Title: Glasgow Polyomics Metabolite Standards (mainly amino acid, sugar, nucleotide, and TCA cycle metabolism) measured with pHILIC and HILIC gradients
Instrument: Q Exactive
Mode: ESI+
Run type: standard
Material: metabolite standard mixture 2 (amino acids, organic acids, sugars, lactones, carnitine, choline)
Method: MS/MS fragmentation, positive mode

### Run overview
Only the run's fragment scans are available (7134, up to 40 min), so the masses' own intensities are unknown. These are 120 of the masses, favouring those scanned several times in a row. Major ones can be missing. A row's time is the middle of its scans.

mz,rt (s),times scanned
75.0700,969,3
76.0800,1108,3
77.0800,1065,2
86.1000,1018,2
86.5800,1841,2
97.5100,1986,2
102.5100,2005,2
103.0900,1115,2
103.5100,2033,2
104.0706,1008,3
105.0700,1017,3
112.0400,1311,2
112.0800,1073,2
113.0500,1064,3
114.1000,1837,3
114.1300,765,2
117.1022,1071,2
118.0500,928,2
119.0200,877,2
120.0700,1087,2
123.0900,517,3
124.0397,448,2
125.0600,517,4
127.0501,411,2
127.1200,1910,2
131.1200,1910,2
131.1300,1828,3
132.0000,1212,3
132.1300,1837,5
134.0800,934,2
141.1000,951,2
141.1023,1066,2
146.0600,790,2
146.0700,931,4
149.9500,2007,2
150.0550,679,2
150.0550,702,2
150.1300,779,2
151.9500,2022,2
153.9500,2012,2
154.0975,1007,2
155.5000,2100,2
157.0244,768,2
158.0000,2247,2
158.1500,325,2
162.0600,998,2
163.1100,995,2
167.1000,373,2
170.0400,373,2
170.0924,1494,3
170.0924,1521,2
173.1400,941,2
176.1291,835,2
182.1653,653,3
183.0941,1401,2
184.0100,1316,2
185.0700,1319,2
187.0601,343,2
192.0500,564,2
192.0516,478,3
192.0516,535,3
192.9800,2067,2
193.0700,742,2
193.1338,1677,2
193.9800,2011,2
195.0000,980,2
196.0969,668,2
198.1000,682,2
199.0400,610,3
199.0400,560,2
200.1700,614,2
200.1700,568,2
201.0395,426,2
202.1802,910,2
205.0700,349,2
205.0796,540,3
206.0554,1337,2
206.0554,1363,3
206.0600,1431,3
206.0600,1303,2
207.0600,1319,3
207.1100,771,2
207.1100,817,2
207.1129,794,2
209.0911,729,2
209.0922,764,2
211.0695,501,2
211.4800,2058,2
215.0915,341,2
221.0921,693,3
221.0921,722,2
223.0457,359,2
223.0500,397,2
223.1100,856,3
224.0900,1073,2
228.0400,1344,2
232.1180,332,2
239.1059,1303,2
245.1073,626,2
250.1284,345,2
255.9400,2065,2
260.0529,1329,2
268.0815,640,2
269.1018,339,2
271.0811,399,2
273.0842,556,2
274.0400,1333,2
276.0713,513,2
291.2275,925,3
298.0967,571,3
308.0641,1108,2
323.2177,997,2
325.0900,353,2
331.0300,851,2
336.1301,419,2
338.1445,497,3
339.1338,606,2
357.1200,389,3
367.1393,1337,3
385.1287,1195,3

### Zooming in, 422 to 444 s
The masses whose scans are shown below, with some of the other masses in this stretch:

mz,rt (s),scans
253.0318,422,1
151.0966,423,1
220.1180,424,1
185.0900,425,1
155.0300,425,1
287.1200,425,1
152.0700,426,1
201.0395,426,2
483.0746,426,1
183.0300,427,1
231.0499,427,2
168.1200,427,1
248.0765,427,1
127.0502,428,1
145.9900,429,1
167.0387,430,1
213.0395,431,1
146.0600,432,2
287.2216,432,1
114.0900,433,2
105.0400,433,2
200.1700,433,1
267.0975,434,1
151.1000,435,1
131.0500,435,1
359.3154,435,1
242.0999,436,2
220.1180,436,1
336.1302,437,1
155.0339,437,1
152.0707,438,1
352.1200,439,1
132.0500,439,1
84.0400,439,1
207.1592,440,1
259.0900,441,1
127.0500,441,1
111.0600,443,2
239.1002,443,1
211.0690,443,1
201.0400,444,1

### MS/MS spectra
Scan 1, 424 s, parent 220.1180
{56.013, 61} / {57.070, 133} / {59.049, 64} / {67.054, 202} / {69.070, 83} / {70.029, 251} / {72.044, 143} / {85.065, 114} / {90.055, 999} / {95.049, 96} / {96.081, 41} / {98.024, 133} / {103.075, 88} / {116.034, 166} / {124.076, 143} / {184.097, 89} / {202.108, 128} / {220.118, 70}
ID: Putatively pantothenic acid (C9H17NO5, [M+H]+): CC(C)(CO)C(O)C(=O)NCCC(=O)O. (Organooxygen compounds).
Peak formulas, by exact mass: m/z 220.118 C9H18NO5+ (precursor); m/z 202.108 C9H16NO4+ (H2O lost); m/z 184.097 C9H14NO3+ (2 H2O lost); m/z 124.076 C7H10NO+; m/z 116.034 C4H6NO3+ (*C(=O)NCCC(=O)O); m/z 103.075 C5H11O2+ (*C(O)C(C)(C)CO); m/z 98.024 C4H4NO2+; m/z 96.081 C6H10N+; m/z 95.049 C6H7O+; m/z 90.055 C3H8NO2+; m/z 85.065 C5H9O+; m/z 72.044 C3H6NO+; m/z 70.029 C3H4NO+; m/z 69.070 C5H9+; m/z 67.054 C5H7+; m/z 59.049 C3H7O+; m/z 57.070 C4H9+

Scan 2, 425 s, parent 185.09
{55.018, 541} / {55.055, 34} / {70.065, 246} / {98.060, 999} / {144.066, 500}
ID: Small ions: 70.065 C4H8N+. Often a marker: 70.065 (proline immonium); isomers are possible. No formula scored well. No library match.

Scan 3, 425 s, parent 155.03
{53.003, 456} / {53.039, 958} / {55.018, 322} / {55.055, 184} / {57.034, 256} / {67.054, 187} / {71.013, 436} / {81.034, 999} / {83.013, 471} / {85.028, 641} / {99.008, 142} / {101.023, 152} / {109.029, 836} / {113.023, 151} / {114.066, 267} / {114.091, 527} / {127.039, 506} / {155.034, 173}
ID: Small ions: 101.023 C4H5O3+, 85.028 C4H5O2+, 71.013 C3H3O2+, 57.034 C3H5O+, 55.055 C4H7+, 55.018 C3H3O+, 53.039 C4H5+. No formula scored well. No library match.

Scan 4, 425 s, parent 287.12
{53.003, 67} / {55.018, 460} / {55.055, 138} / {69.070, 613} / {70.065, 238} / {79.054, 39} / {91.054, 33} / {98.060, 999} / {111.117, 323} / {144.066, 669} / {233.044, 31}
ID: The ion at 144.066 would be the monomer if this is a proton-bound dimer. Small ions: 144.066 C6H10NO3+, 98.060 C5H8NO+, 70.065 C4H8N+, 69.070 C5H9+, 55.055 C4H7+, 55.018 C3H3O+. Often a marker: 70.065 (proline immonium); isomers are possible. No formula scored well. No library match.

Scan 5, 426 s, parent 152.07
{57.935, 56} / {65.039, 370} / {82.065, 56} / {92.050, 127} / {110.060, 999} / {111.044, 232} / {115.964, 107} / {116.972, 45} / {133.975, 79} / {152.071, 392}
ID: [M+H]+, C8H9NO2, CC(=O)Nc1ccccc1O, 2-Acetamidophenol [level 2] The isomer 3-Acetamidophenol (CC(=O)Nc1cccc(O)c1) fits about as well. Compound class: Benzene and substituted derivatives.
Peak formulas, by exact mass: m/z 152.071 C8H10NO2+ (precursor); m/z 111.044 C6H7O2+ (C2H3N lost); m/z 110.060 C6H8NO+ (C2H2O lost); m/z 92.050 C6H6N+ (C2H4O2 lost); m/z 82.065 C5H8N+ (C3H2O2 lost); m/z 65.039 C5H5+ (C3H5NO2 lost)

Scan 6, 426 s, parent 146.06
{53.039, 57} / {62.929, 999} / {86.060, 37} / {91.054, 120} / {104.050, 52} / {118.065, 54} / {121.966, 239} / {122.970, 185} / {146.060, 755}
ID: Small ions: 118.065 C8H8N+, 104.050 C7H6N+, 91.054 C7H7+, 53.039 C4H5+. No formula scored well. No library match.

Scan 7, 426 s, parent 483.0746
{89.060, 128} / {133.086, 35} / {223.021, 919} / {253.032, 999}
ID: Small ions: 89.060 C4H9O2+. No formula scored well. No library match.

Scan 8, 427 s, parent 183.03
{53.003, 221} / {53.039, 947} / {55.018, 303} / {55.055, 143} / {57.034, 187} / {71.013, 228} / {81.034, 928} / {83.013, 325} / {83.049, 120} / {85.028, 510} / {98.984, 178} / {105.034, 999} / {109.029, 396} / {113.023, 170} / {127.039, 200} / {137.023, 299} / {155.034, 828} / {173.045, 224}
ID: Small ions: 155.034 C7H7O4+, 127.039 C6H7O3+, 113.023 C5H5O3+, 109.029 C6H5O2+, 85.028 C4H5O2+, 83.013 C4H3O2+, 81.034 C5H5O+, 71.013 C3H3O2+, 57.034 C3H5O+, 55.018 C3H3O+, 53.039 C4H5+. No formula scored well. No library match.

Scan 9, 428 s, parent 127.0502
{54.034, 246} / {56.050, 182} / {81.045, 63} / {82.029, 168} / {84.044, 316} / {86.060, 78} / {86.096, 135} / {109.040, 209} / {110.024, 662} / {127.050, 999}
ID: Level 2: Thymine | C5H6N2O2 | [M+H]+ | c1(C)c[nH]c(=O)[nH]c1=O. Class: Organoheterocyclic compounds / Diazines.
Peak formulas, by exact mass: m/z 127.050 C5H7N2O2+ (precursor); m/z 110.024 C5H4NO2+ (NH3 lost); m/z 109.040 C5H5N2O+ (H2O lost); m/z 84.044 C4H6NO+ (HNCO lost); m/z 82.029 C4H4NO+ (CH3NO lost); m/z 81.045 C4H5N2+ (CH2O2 lost); m/z 56.050 C3H6N+ (C2HNO2 lost); m/z 54.034 C3H4N+ (C2H3NO2 lost)

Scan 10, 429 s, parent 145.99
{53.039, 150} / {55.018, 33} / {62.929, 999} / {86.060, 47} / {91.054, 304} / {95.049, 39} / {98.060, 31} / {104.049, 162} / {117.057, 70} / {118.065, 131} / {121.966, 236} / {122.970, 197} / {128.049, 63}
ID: Reads as inorganic or metal-containing ion. (p = 0.80)

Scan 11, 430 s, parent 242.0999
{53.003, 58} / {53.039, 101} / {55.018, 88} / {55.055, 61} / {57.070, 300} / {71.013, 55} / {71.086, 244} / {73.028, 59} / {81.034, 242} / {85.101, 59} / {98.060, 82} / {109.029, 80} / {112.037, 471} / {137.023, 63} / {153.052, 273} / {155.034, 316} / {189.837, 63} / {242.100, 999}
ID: Small ions: 98.060 C5H8NO+, 85.101 C6H13+, 73.028 C3H5O2+, 71.086 C5H11+, 71.013 C3H3O2+, 57.070 C4H9+, 55.055 C4H7+, 55.018 C3H3O+, 53.039 C4H5+. No formula scored well. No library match.

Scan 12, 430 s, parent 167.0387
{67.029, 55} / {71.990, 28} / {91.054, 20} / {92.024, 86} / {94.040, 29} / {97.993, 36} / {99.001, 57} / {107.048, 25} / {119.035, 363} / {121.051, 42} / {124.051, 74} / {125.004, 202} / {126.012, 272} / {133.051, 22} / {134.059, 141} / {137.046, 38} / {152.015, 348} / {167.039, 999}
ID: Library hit: Thiopurine s-methylether; C6H6N4S; [M+H]+; CSc1ncnc2[nH]cnc12. Belongs to Organoheterocyclic compounds > Imidazopyrimidines.
Peak formulas, by exact mass: m/z 167.039 C6H7N4S+ (precursor); m/z 152.015 C5H4N4S+•; m/z 134.059 C6H6N4+•; m/z 133.051 C6H5N4+ (H2S lost); m/z 126.012 C4H4N3S+ (C2H3N lost); m/z 125.004 C4H3N3S+•; m/z 121.051 C5H5N4+ (CH2S lost); m/z 119.035 C5H3N4+ (CH4S lost); m/z 99.001 C3H3N2S+ (C3H4N2 lost); m/z 94.040 C4H4N3+ (C2H3NS lost); m/z 92.024 C4H2N3+ (C2H5NS lost); m/z 71.990 C2H2NS+ (C4H5N3 lost); m/z 67.029 C3H3N2+

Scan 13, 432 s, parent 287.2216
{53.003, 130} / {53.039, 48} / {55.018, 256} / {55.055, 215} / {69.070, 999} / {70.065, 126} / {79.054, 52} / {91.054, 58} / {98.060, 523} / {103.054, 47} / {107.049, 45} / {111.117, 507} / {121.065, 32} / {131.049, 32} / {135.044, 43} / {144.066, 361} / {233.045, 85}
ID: Small ions: 111.117 C8H15+, 79.054 C6H7+, 70.065 C4H8N+, 69.070 C5H9+, 55.055 C4H7+, 55.018 C3H3O+. No formula scored well. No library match.

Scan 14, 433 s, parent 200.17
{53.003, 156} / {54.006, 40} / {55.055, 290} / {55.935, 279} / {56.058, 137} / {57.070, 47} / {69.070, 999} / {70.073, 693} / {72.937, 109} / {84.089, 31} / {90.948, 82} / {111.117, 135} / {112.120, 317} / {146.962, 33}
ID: No formula scored well. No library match.

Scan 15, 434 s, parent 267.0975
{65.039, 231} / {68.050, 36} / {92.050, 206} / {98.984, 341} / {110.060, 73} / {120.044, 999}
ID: Small ions: 110.060 C6H8NO+, 92.050 C6H6N+, 65.039 C5H5+. No formula scored well. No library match.

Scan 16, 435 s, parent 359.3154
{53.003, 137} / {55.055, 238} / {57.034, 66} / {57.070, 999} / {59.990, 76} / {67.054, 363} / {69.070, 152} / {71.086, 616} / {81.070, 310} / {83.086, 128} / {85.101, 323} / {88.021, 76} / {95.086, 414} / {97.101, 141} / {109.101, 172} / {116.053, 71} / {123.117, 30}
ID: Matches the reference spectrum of MG 18:0: C21H42O4, ion [M+H]+. The spectrum gives chain length, not branching or attachment site. (monoacylglycerol).
Peak formulas, by exact mass: m/z 123.117 C9H15+; m/z 109.101 C8H13+; m/z 97.101 C7H13+; m/z 95.086 C7H11+; m/z 85.101 C6H13+; m/z 83.086 C6H11+; m/z 81.070 C6H9+; m/z 71.086 C5H11+; m/z 69.070 C5H9+; m/z 67.054 C5H7+; m/z 57.070 C4H9+; m/z 57.034 C3H5O+; m/z 55.055 C4H7+

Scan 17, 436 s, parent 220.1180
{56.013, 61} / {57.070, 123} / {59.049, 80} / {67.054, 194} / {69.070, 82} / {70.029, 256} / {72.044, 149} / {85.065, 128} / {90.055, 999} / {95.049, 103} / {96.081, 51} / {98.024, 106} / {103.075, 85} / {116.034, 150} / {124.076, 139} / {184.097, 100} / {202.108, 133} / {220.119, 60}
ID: C9H17NO5, seen as [M+H]+. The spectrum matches pantothenic acid, CC(C)(CO)C(O)C(=O)NCCC(=O)O (MSI level 2). Class: Organic oxygen compounds > Organooxygen compounds.
Peak formulas, by exact mass: m/z 220.119 C9H18NO5+ (precursor); m/z 202.108 C9H16NO4+ (H2O lost); m/z 184.097 C9H14NO3+ (2 H2O lost); m/z 124.076 C7H10NO+; m/z 116.034 C4H6NO3+ (*C(=O)NCCC(=O)O); m/z 103.075 C5H11O2+ (*C(O)C(C)(C)CO); m/z 98.024 C4H4NO2+; m/z 96.081 C6H10N+; m/z 95.049 C6H7O+; m/z 90.055 C3H8NO2+; m/z 85.065 C5H9O+; m/z 72.044 C3H6NO+; m/z 70.029 C3H4NO+; m/z 69.070 C5H9+; m/z 67.054 C5H7+; m/z 59.049 C3H7O+; m/z 57.070 C4H9+; m/z 56.013 C2H2NO+

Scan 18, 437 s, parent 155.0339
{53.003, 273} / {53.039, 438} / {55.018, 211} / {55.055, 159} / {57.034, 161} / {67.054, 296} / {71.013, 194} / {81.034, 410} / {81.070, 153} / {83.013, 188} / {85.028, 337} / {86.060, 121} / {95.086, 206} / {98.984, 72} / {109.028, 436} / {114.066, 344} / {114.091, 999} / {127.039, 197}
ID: Small ions: 127.039 C6H7O3+, 109.028 C6H5O2+, 85.028 C4H5O2+, 83.013 C4H3O2+, 81.034 C5H5O+, 71.013 C3H3O2+, 67.054 C5H7+, 57.034 C3H5O+, 55.018 C3H3O+, 53.039 C4H5+. No formula scored well. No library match.

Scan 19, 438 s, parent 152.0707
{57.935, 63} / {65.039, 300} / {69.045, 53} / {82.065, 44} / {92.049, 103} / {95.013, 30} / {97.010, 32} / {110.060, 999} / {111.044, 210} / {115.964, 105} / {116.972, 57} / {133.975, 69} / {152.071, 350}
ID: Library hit: 2-Acetamidophenol; C8H9NO2; [M+H]+; CC(=O)Nc1ccccc1O. The isomer 3-Acetamidophenol (CC(=O)Nc1cccc(O)c1) fits about as well. (Benzenoids > Benzene and substituted derivatives).
Peak formulas, by exact mass: m/z 152.071 C8H10NO2+ (precursor); m/z 111.044 C6H7O2+ (C2H3N lost); m/z 110.060 C6H8NO+ (C2H2O lost); m/z 92.049 C6H6N+ (C2H4O2 lost); m/z 82.065 C5H8N+ (C3H2O2 lost); m/z 65.039 C5H5+ (C3H5NO2 lost)

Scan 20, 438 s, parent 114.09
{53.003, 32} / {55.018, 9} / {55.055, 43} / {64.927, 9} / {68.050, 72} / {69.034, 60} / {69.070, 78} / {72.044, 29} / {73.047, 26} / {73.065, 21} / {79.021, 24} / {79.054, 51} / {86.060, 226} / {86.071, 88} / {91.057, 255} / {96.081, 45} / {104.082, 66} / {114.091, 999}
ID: Small ions: 96.081 C6H10N+, 86.071 C3H8N3+, 86.060 C4H8NO+, 73.065 C4H9O+, 72.044 C3H6NO+, 69.070 C5H9+, 69.034 C4H5O+, 68.050 C4H6N+, 55.055 C4H7+. No formula scored well. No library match.

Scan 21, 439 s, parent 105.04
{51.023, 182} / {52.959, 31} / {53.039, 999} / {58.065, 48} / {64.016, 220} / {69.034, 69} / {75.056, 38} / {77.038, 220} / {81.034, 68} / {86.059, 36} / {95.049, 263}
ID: No formula scored well. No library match.

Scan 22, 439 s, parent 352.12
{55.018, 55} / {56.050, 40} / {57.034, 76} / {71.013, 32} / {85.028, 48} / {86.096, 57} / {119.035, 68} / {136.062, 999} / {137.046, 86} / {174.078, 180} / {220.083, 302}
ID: Small ions: 174.078 C8H8N5+, 137.046 C5H5N4O+, 136.062 C5H6N5+, 119.035 C5H3N4+, 86.096 C5H12N+, 57.034 C3H5O+, 55.018 C3H3O+. Often a marker: 136.062 (protonated adenine); isomers are possible. No formula scored well. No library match.

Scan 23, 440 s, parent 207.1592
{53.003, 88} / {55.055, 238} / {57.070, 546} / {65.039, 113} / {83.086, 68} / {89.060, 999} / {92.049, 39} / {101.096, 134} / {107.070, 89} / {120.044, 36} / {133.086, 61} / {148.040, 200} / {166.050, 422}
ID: Small ions: 133.086 C6H13O3+, 107.070 C4H11O3+, 101.096 C6H13O+, 89.060 C4H9O2+, 57.070 C4H9+. Often a marker: 89.060 (polyethylene glycol unit); isomers are possible. No formula scored well. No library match.

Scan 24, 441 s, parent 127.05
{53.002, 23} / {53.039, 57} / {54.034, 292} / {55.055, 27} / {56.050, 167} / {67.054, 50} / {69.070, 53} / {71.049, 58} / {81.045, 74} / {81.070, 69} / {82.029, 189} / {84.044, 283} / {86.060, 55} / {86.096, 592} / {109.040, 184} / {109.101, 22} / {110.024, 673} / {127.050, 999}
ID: Small ions: 110.024 C5H4NO2+, 109.040 C5H5N2O+, 84.044 C4H6NO+, 82.029 C4H4NO+, 81.045 C4H5N2+, 71.049 C4H7O+, 56.050 C3H6N+, 54.034 C3H4N+, 53.039 C4H5+. Often a marker: 84.044 (glutamate or glutamine fragment); isomers are possible. No formula scored well. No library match.

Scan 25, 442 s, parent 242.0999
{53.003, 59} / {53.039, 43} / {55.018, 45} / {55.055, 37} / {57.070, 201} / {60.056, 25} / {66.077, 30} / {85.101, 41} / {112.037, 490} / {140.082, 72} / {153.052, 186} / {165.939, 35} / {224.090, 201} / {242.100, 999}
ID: Small ions: 140.082 C6H10N3O+, 85.101 C6H13+, 57.070 C4H9+, 55.055 C4H7+, 55.018 C3H3O+, 53.039 C4H5+. No formula scored well. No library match.

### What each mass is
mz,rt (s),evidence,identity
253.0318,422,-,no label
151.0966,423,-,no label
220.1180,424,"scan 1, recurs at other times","putatively pantothenic acid, C9H17NO5 [M+H]+ (perhaps background, or a peak's tail)"
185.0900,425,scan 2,no label
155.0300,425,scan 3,no label
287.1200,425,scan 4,no label
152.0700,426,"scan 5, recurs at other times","putatively 2-Acetamidophenol or an isomer, C8H9NO2 [M+H]+ (perhaps background, or a peak's tail)"
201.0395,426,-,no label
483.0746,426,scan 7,no label
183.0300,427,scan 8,no label
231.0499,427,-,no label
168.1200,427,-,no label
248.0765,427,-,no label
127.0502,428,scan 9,"putatively Thymine, C5H6N2O2 [M+H]+"
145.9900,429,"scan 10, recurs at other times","probably an inorganic or metal-containing ion (perhaps background, or a peak's tail)"
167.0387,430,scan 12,"putatively Thiopurine s-methylether, C6H6N4S [M+H]+"
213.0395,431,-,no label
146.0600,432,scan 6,no label
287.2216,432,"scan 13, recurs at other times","no label (perhaps background, or a peak's tail)"
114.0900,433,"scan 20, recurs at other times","no label (perhaps background, or a peak's tail)"
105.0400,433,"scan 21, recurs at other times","no label (perhaps background, or a peak's tail)"
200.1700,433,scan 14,no label
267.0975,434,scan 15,no label
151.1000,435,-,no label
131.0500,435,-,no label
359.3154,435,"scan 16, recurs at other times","putatively MG 18:0, C21H42O4 [M+H]+ (perhaps background, or a peak's tail)"
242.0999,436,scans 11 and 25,no label
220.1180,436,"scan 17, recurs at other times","putatively pantothenic acid, C9H17NO5 [M+H]+ (perhaps background, or a peak's tail)"
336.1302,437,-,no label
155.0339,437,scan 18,no label
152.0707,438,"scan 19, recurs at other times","putatively 2-Acetamidophenol or an isomer, C8H9NO2 [M+H]+ (perhaps background, or a peak's tail)"
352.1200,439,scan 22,no label
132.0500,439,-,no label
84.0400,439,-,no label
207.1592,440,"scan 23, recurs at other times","no label (perhaps background, or a peak's tail)"
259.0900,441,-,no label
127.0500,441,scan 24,no label
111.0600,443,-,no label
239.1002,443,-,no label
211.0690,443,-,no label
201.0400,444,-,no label